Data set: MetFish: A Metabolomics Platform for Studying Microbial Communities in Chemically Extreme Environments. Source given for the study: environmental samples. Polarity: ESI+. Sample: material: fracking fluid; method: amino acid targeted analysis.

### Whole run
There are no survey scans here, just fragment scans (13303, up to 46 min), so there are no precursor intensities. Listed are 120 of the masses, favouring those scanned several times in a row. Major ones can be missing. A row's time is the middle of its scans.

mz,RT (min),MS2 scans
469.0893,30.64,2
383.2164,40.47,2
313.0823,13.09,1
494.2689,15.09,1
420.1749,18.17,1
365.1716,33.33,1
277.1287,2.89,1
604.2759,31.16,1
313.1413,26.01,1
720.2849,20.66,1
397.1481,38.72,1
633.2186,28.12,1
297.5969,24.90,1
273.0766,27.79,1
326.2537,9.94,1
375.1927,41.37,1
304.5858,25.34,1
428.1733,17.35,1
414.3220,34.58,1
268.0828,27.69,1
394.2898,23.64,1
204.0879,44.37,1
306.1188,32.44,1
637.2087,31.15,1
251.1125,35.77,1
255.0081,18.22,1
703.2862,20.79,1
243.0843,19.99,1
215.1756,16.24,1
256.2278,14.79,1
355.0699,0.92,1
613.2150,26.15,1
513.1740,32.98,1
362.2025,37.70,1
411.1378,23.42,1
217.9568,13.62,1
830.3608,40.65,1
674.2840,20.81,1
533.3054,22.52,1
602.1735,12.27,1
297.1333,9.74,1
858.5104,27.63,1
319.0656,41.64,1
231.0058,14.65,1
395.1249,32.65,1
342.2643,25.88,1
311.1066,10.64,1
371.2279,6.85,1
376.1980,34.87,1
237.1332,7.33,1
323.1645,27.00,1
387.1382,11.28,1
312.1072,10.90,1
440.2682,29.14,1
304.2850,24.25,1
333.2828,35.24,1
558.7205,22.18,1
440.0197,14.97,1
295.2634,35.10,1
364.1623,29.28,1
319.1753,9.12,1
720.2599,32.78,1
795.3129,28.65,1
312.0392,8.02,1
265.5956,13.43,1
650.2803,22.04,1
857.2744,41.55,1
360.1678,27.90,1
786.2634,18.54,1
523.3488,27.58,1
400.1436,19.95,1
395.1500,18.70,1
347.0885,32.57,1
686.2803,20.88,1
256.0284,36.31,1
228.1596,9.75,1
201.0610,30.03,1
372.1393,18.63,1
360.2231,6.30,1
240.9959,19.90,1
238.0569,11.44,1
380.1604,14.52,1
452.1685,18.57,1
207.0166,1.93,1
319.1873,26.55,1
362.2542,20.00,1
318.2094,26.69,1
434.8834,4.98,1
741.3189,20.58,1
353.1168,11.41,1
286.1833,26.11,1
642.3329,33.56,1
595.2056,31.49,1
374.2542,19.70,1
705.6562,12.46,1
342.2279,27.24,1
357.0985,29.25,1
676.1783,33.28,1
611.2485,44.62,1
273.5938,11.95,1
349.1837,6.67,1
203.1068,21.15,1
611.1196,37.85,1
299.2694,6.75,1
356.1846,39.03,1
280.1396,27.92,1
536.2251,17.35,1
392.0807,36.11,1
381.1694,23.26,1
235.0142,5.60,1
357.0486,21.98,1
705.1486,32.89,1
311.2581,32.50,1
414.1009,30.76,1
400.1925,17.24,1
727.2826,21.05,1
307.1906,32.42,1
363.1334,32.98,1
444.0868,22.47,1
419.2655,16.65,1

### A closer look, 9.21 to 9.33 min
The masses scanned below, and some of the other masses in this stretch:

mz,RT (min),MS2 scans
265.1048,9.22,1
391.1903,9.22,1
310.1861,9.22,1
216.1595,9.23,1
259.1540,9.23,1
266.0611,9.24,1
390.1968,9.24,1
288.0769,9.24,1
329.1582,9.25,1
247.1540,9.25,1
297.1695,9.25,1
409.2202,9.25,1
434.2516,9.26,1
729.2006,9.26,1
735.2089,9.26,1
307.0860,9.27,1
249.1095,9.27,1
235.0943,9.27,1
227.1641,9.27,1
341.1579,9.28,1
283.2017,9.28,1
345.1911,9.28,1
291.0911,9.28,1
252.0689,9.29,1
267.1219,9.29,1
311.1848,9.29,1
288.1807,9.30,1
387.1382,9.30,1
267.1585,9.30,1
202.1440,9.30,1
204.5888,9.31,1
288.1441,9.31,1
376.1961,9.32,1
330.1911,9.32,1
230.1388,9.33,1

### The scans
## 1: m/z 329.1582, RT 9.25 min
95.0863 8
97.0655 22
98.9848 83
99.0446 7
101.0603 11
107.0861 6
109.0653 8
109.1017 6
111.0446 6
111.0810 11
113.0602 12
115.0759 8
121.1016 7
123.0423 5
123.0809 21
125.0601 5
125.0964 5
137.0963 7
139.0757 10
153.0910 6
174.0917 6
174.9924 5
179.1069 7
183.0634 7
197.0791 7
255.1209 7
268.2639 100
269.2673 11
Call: Tentative composition C16H25O7+. This spectrum alone may not be enough to confirm it. Much of the strong signal is not assigned to this ion.

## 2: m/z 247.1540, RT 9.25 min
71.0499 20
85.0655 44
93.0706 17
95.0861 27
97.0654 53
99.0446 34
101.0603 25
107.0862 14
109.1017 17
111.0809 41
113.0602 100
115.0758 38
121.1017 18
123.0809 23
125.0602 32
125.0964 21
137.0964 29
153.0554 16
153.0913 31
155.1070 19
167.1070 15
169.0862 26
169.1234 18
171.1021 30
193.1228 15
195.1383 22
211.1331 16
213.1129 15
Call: Precursor loses 2 H2O to 211.1331, 3 H2O to 193.1228. Formula candidates: C12H23O5+ 0.88. If right, neutral C12H22O5, [M+H]+. If C12H23O5+: assigned product ions: 213.1129 C11H17O4+, 211.1331 C12H19O3+, 193.1228 C12H17O2+, 169.1234 C10H17O2+, 169.0862 C9H13O3+, 167.1070 C10H15O2+, 155.1070 C9H15O2+, 153.0913 C9H13O2+, 137.0964 C9H13O+, 125.0964 C8H13O+, 125.0602 C7H9O2+, 123.0809 C8H11O+, 121.1017 C9H13+, 115.0758 C6H11O2+, 113.0602 C6H9O2+, 111.0809 C7H11O+, 109.1017 C8H13+, 107.0862 C8H11+, 101.0603 C5H9O2+, 99.0446 C5H7O2+, 97.0654 C6H9O+, 95.0861 C7H11+, 93.0706 C7H9+, 85.0655 C5H9O+, 71.0499 C4H7O+. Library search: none. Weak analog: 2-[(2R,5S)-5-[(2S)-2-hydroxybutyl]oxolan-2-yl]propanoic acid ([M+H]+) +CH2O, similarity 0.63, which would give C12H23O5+.

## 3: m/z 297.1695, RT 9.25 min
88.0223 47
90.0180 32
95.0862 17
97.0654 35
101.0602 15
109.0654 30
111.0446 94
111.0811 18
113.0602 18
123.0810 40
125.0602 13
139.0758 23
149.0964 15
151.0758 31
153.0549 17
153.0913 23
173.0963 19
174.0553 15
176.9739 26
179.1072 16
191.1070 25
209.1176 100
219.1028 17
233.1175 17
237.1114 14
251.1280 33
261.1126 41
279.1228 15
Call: Tentative composition C16H25O5+. (p = 0.81).
Peak assignments:
251.1280 = C14H19O4+ (loss of C2H6O)
233.1175 = C14H17O3+
219.1028 = C13H15O3+
209.1176 = C12H17O3+ (loss of C4H8O2)
191.1070 = C12H15O2+ (loss of C4H10O3)
179.1072 = C11H15O2+ (loss of C5H10O3)
153.0913 = C9H13O2+ (loss of C7H12O3)
153.0549 = C8H9O3+ (loss of C8H16O2)
151.0758 = C9H11O2+ (loss of C7H14O3)
149.0964 = C10H13O+ (loss of C6H12O4)
139.0758 = C8H11O2+ (loss of C8H14O3)
125.0602 = C7H9O2+ (loss of C9H16O3)
123.0810 = C8H11O+ (loss of C8H14O4)
113.0602 = C6H9O2+ (loss of C10H16O3)
111.0811 = C7H11O+ (loss of C9H14O4)
111.0446 = C6H7O2+ (loss of C10H18O3)
109.0654 = C7H9O+ (loss of C9H16O4)
101.0602 = C5H9O2+ (loss of C11H16O3)
97.0654 = C6H9O+
95.0862 = C7H11+

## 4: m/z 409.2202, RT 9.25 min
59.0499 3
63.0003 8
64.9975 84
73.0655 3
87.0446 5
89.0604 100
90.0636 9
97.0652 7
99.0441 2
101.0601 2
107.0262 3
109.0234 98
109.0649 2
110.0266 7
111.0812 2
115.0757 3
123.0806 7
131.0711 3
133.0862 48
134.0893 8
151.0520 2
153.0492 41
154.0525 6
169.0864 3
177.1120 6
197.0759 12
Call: Low-mass fragments fit 97.0652 C6H9O+, 89.0604 C4H9O2+. Often a marker: 89.0604 (polyethylene glycol unit); isomers are possible. No formula scored well. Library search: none.

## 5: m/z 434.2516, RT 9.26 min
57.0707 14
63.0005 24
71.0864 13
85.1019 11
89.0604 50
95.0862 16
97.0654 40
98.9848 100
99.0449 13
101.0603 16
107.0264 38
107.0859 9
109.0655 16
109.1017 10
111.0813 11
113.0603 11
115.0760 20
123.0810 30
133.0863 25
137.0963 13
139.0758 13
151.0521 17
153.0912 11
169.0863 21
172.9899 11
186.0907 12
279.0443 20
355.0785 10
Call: Low-mass fragments fit 123.0810 C8H11O+, 115.0760 C6H11O2+, 113.0603 C6H9O2+, 111.0813 C7H11O+, 109.1017 C8H13+, 109.0655 C7H9O+, 107.0859 C8H11+, 101.0603 C5H9O2+, 99.0449 C5H7O2+, 97.0654 C6H9O+, 95.0862 C7H11+, 89.0604 C4H9O2+, 85.1019 C6H13+, 71.0864 C5H11+, 57.0707 C4H9+. Often a marker: 89.0604 (polyethylene glycol unit); isomers are possible. No formula scored well. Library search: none.

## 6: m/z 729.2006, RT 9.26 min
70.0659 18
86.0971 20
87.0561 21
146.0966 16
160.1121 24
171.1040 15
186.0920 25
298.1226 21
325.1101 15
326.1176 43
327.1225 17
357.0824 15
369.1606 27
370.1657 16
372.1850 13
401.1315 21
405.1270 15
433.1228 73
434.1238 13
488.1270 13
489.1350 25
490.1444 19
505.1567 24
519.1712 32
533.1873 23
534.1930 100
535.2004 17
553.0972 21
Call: Low-mass fragments fit 146.0966 C10H12N+, 87.0561 C3H7N2O+, 86.0971 C5H12N+, 70.0659 C4H8N+. Often a marker: 86.0971 (leucine or isoleucine immonium), 70.0659 (proline immonium); isomers are possible. No formula scored well. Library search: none.

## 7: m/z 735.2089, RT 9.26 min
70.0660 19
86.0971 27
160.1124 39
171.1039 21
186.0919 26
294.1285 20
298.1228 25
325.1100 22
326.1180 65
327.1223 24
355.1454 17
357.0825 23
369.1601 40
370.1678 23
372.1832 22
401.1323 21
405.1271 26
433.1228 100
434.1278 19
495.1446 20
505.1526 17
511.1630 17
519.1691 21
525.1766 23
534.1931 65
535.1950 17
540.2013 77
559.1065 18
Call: Low-mass fragments fit 160.1124 C11H14N+, 86.0971 C5H12N+, 70.0660 C4H8N+. Often a marker: 86.0971 (leucine or isoleucine immonium), 70.0660 (proline immonium); isomers are possible. No formula scored well. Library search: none.

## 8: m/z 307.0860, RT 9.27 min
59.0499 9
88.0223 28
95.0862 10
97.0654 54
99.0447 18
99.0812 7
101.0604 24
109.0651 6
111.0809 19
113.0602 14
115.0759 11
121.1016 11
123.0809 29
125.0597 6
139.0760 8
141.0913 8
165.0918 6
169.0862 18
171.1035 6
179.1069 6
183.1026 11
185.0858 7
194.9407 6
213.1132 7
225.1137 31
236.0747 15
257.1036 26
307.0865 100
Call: Formula candidates: C13H15N4O3S+ 0.52. If right, neutral C13H14N4O3S, [M+H]+. If C13H15N4O3S+: fragment formulas: 257.1036 C13H13N4O2+, 236.0747 C12H14NO2S+, 225.1137 C13H13N4+, 179.1069 C11H15O2+, 169.0862 C9H13O3+, 165.0918 C10H13O2+, 139.0760 C8H11O2+, 125.0597 C7H9O2+, 123.0809 C8H11O+, 121.1016 C9H13+, 115.0759 C6H11O2+, 113.0602 C6H9O2+, 111.0809 C7H11O+, 109.0651 C7H9O+, 101.0604 C5H9O2+, 99.0812 C6H11O+, 99.0447 C5H7O2+, 97.0654 C6H9O+, 95.0862 C7H11+, 88.0223 C3H6NS+, 59.0499 C3H7O+. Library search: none.

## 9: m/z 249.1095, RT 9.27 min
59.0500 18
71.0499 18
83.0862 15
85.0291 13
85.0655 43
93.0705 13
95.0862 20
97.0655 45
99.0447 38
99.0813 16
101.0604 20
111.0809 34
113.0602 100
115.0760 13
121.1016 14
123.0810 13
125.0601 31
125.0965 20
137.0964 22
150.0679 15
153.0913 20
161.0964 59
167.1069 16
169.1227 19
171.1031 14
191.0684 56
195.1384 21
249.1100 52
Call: Low-mass fragments fit 125.0965 C8H13O+, 123.0810 C8H11O+, 121.1016 C9H13+, 115.0760 C6H11O2+, 113.0602 C6H9O2+, 111.0809 C7H11O+, 101.0604 C5H9O2+, 99.0813 C6H11O+, 99.0447 C5H7O2+, 97.0655 C6H9O+, 95.0862 C7H11+, 93.0705 C7H9+, 85.0655 C5H9O+, 85.0291 C4H5O2+, 83.0862 C6H11+, 71.0499 C4H7O+, 59.0500 C3H7O+. No formula scored well. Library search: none.

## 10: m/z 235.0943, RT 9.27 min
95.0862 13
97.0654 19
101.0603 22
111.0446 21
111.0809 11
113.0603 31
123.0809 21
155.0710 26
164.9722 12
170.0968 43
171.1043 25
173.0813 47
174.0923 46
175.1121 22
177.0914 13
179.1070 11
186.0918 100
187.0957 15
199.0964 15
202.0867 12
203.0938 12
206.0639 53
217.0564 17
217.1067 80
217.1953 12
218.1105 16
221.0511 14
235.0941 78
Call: The ion is C11H16NaO4+. Another ion of the same compound would help confirm this.

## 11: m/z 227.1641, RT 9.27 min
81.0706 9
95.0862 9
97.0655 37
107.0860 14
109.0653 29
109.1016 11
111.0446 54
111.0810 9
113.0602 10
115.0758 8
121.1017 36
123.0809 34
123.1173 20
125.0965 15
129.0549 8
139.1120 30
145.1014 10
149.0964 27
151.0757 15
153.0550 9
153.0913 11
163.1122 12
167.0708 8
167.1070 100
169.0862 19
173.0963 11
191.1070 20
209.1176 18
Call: Likely formula C13H22O3 ([M+H]+, ion C13H23O3+). (p = 0.92).
Peak assignments:
169.0862 = C9H13O3+ (loss of C4H10)
167.1070 = C10H15O2+ (loss of C3H8O)
163.1122 = C11H15O+
153.0913 = C9H13O2+ (loss of C4H10O)
149.0964 = C10H13O+
145.1014 = C11H13+
139.1120 = C9H15O+ (loss of C4H8O2)
129.0549 = C6H9O3+ (loss of C7H14)
125.0965 = C8H13O+ (loss of C5H10O2)
123.1173 = C9H15+ (loss of C4H8O3)
123.0809 = C8H11O+ (loss of C5H12O2)
121.1017 = C9H13+ (loss of C4H10O3)
115.0758 = C6H11O2+ (loss of C7H12O)
113.0602 = C6H9O2+ (loss of C7H14O)
111.0810 = C7H11O+ (loss of C6H12O2)
111.0446 = C6H7O2+ (loss of C7H16O)
109.1016 = C8H13+ (loss of C5H10O3)
109.0653 = C7H9O+ (loss of C6H14O2)
107.0860 = C8H11+ (loss of C5H12O3)
97.0655 = C6H9O+ (loss of C7H14O2)
95.0862 = C7H11+ (loss of C6H12O3)
81.0706 = C6H9+ (loss of C7H14O3)

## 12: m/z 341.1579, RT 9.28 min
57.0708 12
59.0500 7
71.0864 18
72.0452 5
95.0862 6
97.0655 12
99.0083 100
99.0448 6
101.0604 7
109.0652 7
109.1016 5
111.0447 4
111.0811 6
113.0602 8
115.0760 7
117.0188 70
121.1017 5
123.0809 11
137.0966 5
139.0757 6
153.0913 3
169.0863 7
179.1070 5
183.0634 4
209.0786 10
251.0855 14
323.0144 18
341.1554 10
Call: Tentative composition C15H26NaO7+. This spectrum alone may not be enough to confirm it. (p = 0.69).
Peak assignments:
341.1554 = C15H26NaO7+ precursor
209.0786 = C9H14NaO4+ (loss of C6H12O3)
183.0634 = C7H12NaO4+ (loss of C8H14O3)
179.1070 = C11H15O2+
169.0863 = C9H13O3+ (loss of C6H13NaO4)
139.0757 = C8H11O2+
137.0966 = C9H13O+
123.0809 = C8H11O+
121.1017 = C9H13+
117.0188 = C4H5O4+
115.0760 = C6H11O2+
113.0602 = C6H9O2+
111.0811 = C7H11O+
109.1016 = C8H13+
109.0652 = C7H9O+
101.0604 = C5H9O2+
99.0448 = C5H7O2+
99.0083 = C4H3O3+
97.0655 = C6H9O+
95.0862 = C7H11+
71.0864 = C5H11+
59.0500 = C3H7O+
57.0708 = C4H9+

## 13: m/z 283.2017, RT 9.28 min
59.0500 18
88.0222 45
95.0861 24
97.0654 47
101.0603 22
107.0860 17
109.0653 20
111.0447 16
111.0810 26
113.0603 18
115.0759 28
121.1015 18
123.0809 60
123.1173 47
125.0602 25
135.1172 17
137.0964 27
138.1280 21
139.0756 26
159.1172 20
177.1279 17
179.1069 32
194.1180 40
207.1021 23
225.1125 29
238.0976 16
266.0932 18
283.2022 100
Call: Low-mass fragments fit 159.1172 C12H15+, 138.1280 C9H16N+, 135.1172 C10H15+, 125.0602 C7H9O2+, 123.1173 C9H15+, 123.0809 C8H11O+, 121.1015 C9H13+, 115.0759 C6H11O2+, 113.0603 C6H9O2+, 111.0810 C7H11O+, 111.0447 C6H7O2+, 109.0653 C7H9O+, 107.0860 C8H11+, 101.0603 C5H9O2+, 97.0654 C6H9O+, 95.0861 C7H11+, 59.0500 C3H7O+. Formula candidates: C15H27N2O3+ 0.46. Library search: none.

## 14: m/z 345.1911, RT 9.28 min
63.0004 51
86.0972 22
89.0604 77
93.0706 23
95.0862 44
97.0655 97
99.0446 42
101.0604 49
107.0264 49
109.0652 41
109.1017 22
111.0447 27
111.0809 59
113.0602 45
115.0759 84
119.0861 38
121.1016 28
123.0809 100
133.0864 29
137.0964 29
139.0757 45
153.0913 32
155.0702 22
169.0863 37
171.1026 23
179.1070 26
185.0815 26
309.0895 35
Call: Low-mass fragments fit 133.0864 C6H13O3+, 123.0809 C8H11O+, 121.1016 C9H13+, 119.0861 C9H11+, 115.0759 C6H11O2+, 113.0602 C6H9O2+, 111.0809 C7H11O+, 111.0447 C6H7O2+, 109.1017 C8H13+, 109.0652 C7H9O+, 101.0604 C5H9O2+, 99.0446 C5H7O2+, 97.0655 C6H9O+, 95.0862 C7H11+, 93.0706 C7H9+, 89.0604 C4H9O2+, 86.0972 C5H12N+. Often a marker: 133.0864 (polyethylene glycol unit), 89.0604 (polyethylene glycol unit), 86.0972 (leucine or isoleucine immonium); isomers are possible. No formula scored well. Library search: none.

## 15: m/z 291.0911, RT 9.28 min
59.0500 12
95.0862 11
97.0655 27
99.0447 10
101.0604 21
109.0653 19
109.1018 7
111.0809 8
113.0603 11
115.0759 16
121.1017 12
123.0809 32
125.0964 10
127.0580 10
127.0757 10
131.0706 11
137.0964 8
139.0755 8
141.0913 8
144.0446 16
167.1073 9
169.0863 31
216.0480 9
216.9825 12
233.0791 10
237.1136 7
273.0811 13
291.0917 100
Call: Precursor loses H2O to 273.0811. Low-mass fragments fit 127.0757 C7H11O2+, 123.0809 C8H11O+, 121.1017 C9H13+, 115.0759 C6H11O2+, 113.0603 C6H9O2+, 111.0809 C7H11O+, 109.1018 C8H13+, 109.0653 C7H9O+, 101.0604 C5H9O2+, 99.0447 C5H7O2+, 97.0655 C6H9O+, 95.0862 C7H11+, 59.0500 C3H7O+. No formula scored well. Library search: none.

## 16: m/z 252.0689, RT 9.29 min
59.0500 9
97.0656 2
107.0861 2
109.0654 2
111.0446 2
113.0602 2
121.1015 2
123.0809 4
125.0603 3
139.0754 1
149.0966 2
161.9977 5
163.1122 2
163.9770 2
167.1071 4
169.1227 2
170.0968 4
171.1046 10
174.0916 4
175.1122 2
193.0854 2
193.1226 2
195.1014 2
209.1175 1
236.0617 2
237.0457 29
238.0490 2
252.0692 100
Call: Likely formula C12H13NO3S ([M+H]+, ion C12H14NO3S+). (p = 0.99). Likely class: Naphthalenes.
Peak assignments:
252.0692 = C12H14NO3S+ precursor
237.0457 = C11H11NO3S+•
149.0966 = C10H13O+ (loss of C2HNO2S)
139.0754 = C8H11O2+ (loss of C4H3NOS)
125.0603 = C7H9O2+ (loss of C5H5NOS)
123.0809 = C8H11O+ (loss of C4H3NO2S)
121.1015 = C9H13+ (loss of C3HNO3S)
113.0602 = C6H9O2+ (loss of C6H5NOS)
111.0446 = C6H7O2+ (loss of C6H7NOS)
109.0654 = C7H9O+ (loss of C5H5NO2S)
107.0861 = C8H11+ (loss of C4H3NO3S)
97.0656 = C6H9O+ (loss of C6H5NO2S)
59.0500 = C3H7O+ (loss of C9H7NO2S)
Candidates for C12H13NO3S [M+H]+, with the chance of each:
Dansyl acid, CN(C)c1cccc2c(S(=O)(=O)O)cccc12 0.08
5-(dimethylamino)-2-naphthalenesulfonic acid, CN(C)c1cccc2cc(S(=O)(=O)O)ccc12 0.04
not listed 0.88

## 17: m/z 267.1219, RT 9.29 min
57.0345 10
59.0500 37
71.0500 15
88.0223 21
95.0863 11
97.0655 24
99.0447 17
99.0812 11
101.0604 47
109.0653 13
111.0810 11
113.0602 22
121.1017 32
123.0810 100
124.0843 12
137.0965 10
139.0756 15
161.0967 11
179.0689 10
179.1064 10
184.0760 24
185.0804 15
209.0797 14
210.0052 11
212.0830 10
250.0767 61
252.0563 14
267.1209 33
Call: Low-mass fragments fit 123.0810 C8H11O+, 121.1017 C9H13+, 113.0602 C6H9O2+, 111.0810 C7H11O+, 109.0653 C7H9O+, 101.0604 C5H9O2+, 99.0812 C6H11O+, 99.0447 C5H7O2+, 97.0655 C6H9O+, 95.0863 C7H11+, 71.0500 C4H7O+, 59.0500 C3H7O+. No formula scored well. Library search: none.

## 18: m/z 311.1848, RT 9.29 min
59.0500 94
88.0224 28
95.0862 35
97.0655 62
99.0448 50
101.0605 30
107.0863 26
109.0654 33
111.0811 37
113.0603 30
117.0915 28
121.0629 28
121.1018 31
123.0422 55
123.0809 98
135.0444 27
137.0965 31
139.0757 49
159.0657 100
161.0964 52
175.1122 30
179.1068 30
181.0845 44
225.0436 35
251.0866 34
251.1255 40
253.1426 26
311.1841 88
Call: Low-mass fragments fit 123.0809 C8H11O+, 121.1018 C9H13+, 117.0915 C6H13O2+, 113.0603 C6H9O2+, 111.0811 C7H11O+, 109.0654 C7H9O+, 107.0863 C8H11+, 101.0605 C5H9O2+, 99.0448 C5H7O2+, 97.0655 C6H9O+, 95.0862 C7H11+, 59.0500 C3H7O+. No formula scored well. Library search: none.

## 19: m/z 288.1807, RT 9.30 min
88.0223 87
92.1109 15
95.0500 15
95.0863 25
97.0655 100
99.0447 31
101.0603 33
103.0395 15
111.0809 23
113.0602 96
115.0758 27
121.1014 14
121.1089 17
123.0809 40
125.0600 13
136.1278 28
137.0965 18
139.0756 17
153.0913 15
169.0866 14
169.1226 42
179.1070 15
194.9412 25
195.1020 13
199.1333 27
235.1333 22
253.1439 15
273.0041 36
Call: Likely formula C14H22O5 ([M+NH4]+, ion C14H26NO5+). (p = 0.87).
Peak assignments:
253.1439 = C14H21O4+ (loss of H2O + NH3)
235.1333 = C14H19O3+ (loss of 2 H2O + NH3)
199.1333 = C11H19O3+ (loss of C3H7NO2)
195.1020 = C11H15O3+
179.1070 = C11H15O2+
169.1226 = C10H17O2+ (loss of C4H9NO3)
169.0866 = C9H13O3+ (loss of C5H13NO2)
153.0913 = C9H13O2+ (loss of C5H13NO3)
139.0756 = C8H11O2+ (loss of C6H15NO3)
137.0965 = C9H13O+ (loss of C5H13NO4)
125.0600 = C7H9O2+ (loss of C7H17NO3)
123.0809 = C8H11O+ (loss of C6H15NO4)
121.1014 = C9H13+ (loss of C5H13NO5)
115.0758 = C6H11O2+ (loss of C8H15NO3)
113.0602 = C6H9O2+ (loss of C8H17NO3)
111.0809 = C7H11O+ (loss of C7H15NO4)
103.0395 = C4H7O3+ (loss of C10H19NO2)
101.0603 = C5H9O2+ (loss of C9H17NO3)
99.0447 = C5H7O2+ (loss of C9H19NO3)
97.0655 = C6H9O+ (loss of C8H17NO4)
95.0863 = C7H11+ (loss of C7H15NO5)
95.0500 = C6H7O+ (loss of C8H19NO4)

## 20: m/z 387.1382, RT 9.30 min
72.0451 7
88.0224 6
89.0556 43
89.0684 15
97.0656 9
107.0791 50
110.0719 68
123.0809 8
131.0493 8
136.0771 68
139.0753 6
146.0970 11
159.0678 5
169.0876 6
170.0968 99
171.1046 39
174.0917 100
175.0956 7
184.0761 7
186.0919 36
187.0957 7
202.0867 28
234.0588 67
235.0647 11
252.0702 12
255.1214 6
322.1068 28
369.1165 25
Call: Formula candidates: C20H23N2O4S+ 0.75. If right, neutral C20H22N2O4S, [M+H]+. If C20H23N2O4S+: fragment formulas: 255.1214 C17H19S+, 252.0702 C12H14NO3S+, 234.0588 C12H12NO2S+, 202.0867 C12H12NO2+, 186.0919 C12H12NO+, 184.0761 C12H10NO+, 169.0876 C9H13O3+, 146.0970 C10H12N+, 139.0753 C8H11O2+, 136.0771 C8H10NO+, 131.0493 C9H7O+, 123.0809 C8H11O+, 97.0656 C6H9O+, 88.0224 C3H6NS+, 72.0451 C3H6NO+. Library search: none.

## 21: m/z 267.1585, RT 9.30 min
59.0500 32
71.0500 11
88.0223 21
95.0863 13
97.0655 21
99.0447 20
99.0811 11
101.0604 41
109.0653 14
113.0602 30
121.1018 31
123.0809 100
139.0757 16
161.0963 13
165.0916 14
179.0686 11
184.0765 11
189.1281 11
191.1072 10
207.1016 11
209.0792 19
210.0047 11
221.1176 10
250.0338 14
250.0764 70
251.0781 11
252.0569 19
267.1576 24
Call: Tentative composition C15H23O4+. (p = 0.58).
Peak assignments:
267.1576 = C15H23O4+ precursor
221.1176 = C13H17O3+ (loss of C2H6O)
191.1072 = C12H15O2+ (loss of C3H8O2)
189.1281 = C13H17O+ (loss of C2H6O3)
165.0916 = C10H13O2+ (loss of C5H10O2)
161.0963 = C11H13O+ (loss of C4H10O3)
139.0757 = C8H11O2+ (loss of C7H12O2)
123.0809 = C8H11O+ (loss of C7H12O3)
121.1018 = C9H13+ (loss of C6H10O4)
113.0602 = C6H9O2+ (loss of C9H14O2)
109.0653 = C7H9O+ (loss of C8H14O3)
101.0604 = C5H9O2+ (loss of C10H14O2)
99.0811 = C6H11O+ (loss of C9H12O3)
99.0447 = C5H7O2+ (loss of C10H16O2)
97.0655 = C6H9O+ (loss of C9H14O3)
95.0863 = C7H11+ (loss of C8H12O4)
71.0500 = C4H7O+ (loss of C11H16O3)
59.0500 = C3H7O+

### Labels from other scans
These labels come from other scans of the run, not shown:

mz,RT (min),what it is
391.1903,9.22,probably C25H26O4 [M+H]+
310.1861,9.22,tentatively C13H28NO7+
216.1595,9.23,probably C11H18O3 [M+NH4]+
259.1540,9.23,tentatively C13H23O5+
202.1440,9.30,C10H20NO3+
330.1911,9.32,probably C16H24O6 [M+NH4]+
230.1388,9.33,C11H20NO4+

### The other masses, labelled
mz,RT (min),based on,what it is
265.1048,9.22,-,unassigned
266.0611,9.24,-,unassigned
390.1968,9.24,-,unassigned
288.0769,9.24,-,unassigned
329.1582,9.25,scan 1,tentatively C16H25O7+ (the spectrum may be mixed)
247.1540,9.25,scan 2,unassigned
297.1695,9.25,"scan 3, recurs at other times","tentatively C16H25O5+ (perhaps background, or a peak's tail)"
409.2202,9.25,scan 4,unassigned
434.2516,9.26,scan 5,unassigned
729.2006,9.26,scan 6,unassigned
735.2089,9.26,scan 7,unassigned
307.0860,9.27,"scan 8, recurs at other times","unassigned (perhaps background, or a peak's tail)"
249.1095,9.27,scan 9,unassigned
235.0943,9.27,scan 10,probably C11H16NaO4+
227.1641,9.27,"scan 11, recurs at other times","probably C13H22O3 [M+H]+ (perhaps background, or a peak's tail)"
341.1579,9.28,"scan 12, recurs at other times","tentatively C15H26NaO7+ (perhaps background, or a peak's tail)"
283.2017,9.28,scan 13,unassigned
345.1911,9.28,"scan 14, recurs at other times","unassigned (perhaps background, or a peak's tail)"
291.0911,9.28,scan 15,unassigned
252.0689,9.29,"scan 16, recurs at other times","probably C12H13NO3S [M+H]+ (perhaps background, or a peak's tail)"
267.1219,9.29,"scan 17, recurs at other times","unassigned (perhaps background, or a peak's tail)"
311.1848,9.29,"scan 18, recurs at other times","unassigned (perhaps background, or a peak's tail)"
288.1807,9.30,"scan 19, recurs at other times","probably C14H22O5 [M+NH4]+ (perhaps background, or a peak's tail)"
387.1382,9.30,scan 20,unassigned
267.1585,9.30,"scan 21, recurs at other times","tentatively C15H23O4+ (perhaps background, or a peak's tail)"
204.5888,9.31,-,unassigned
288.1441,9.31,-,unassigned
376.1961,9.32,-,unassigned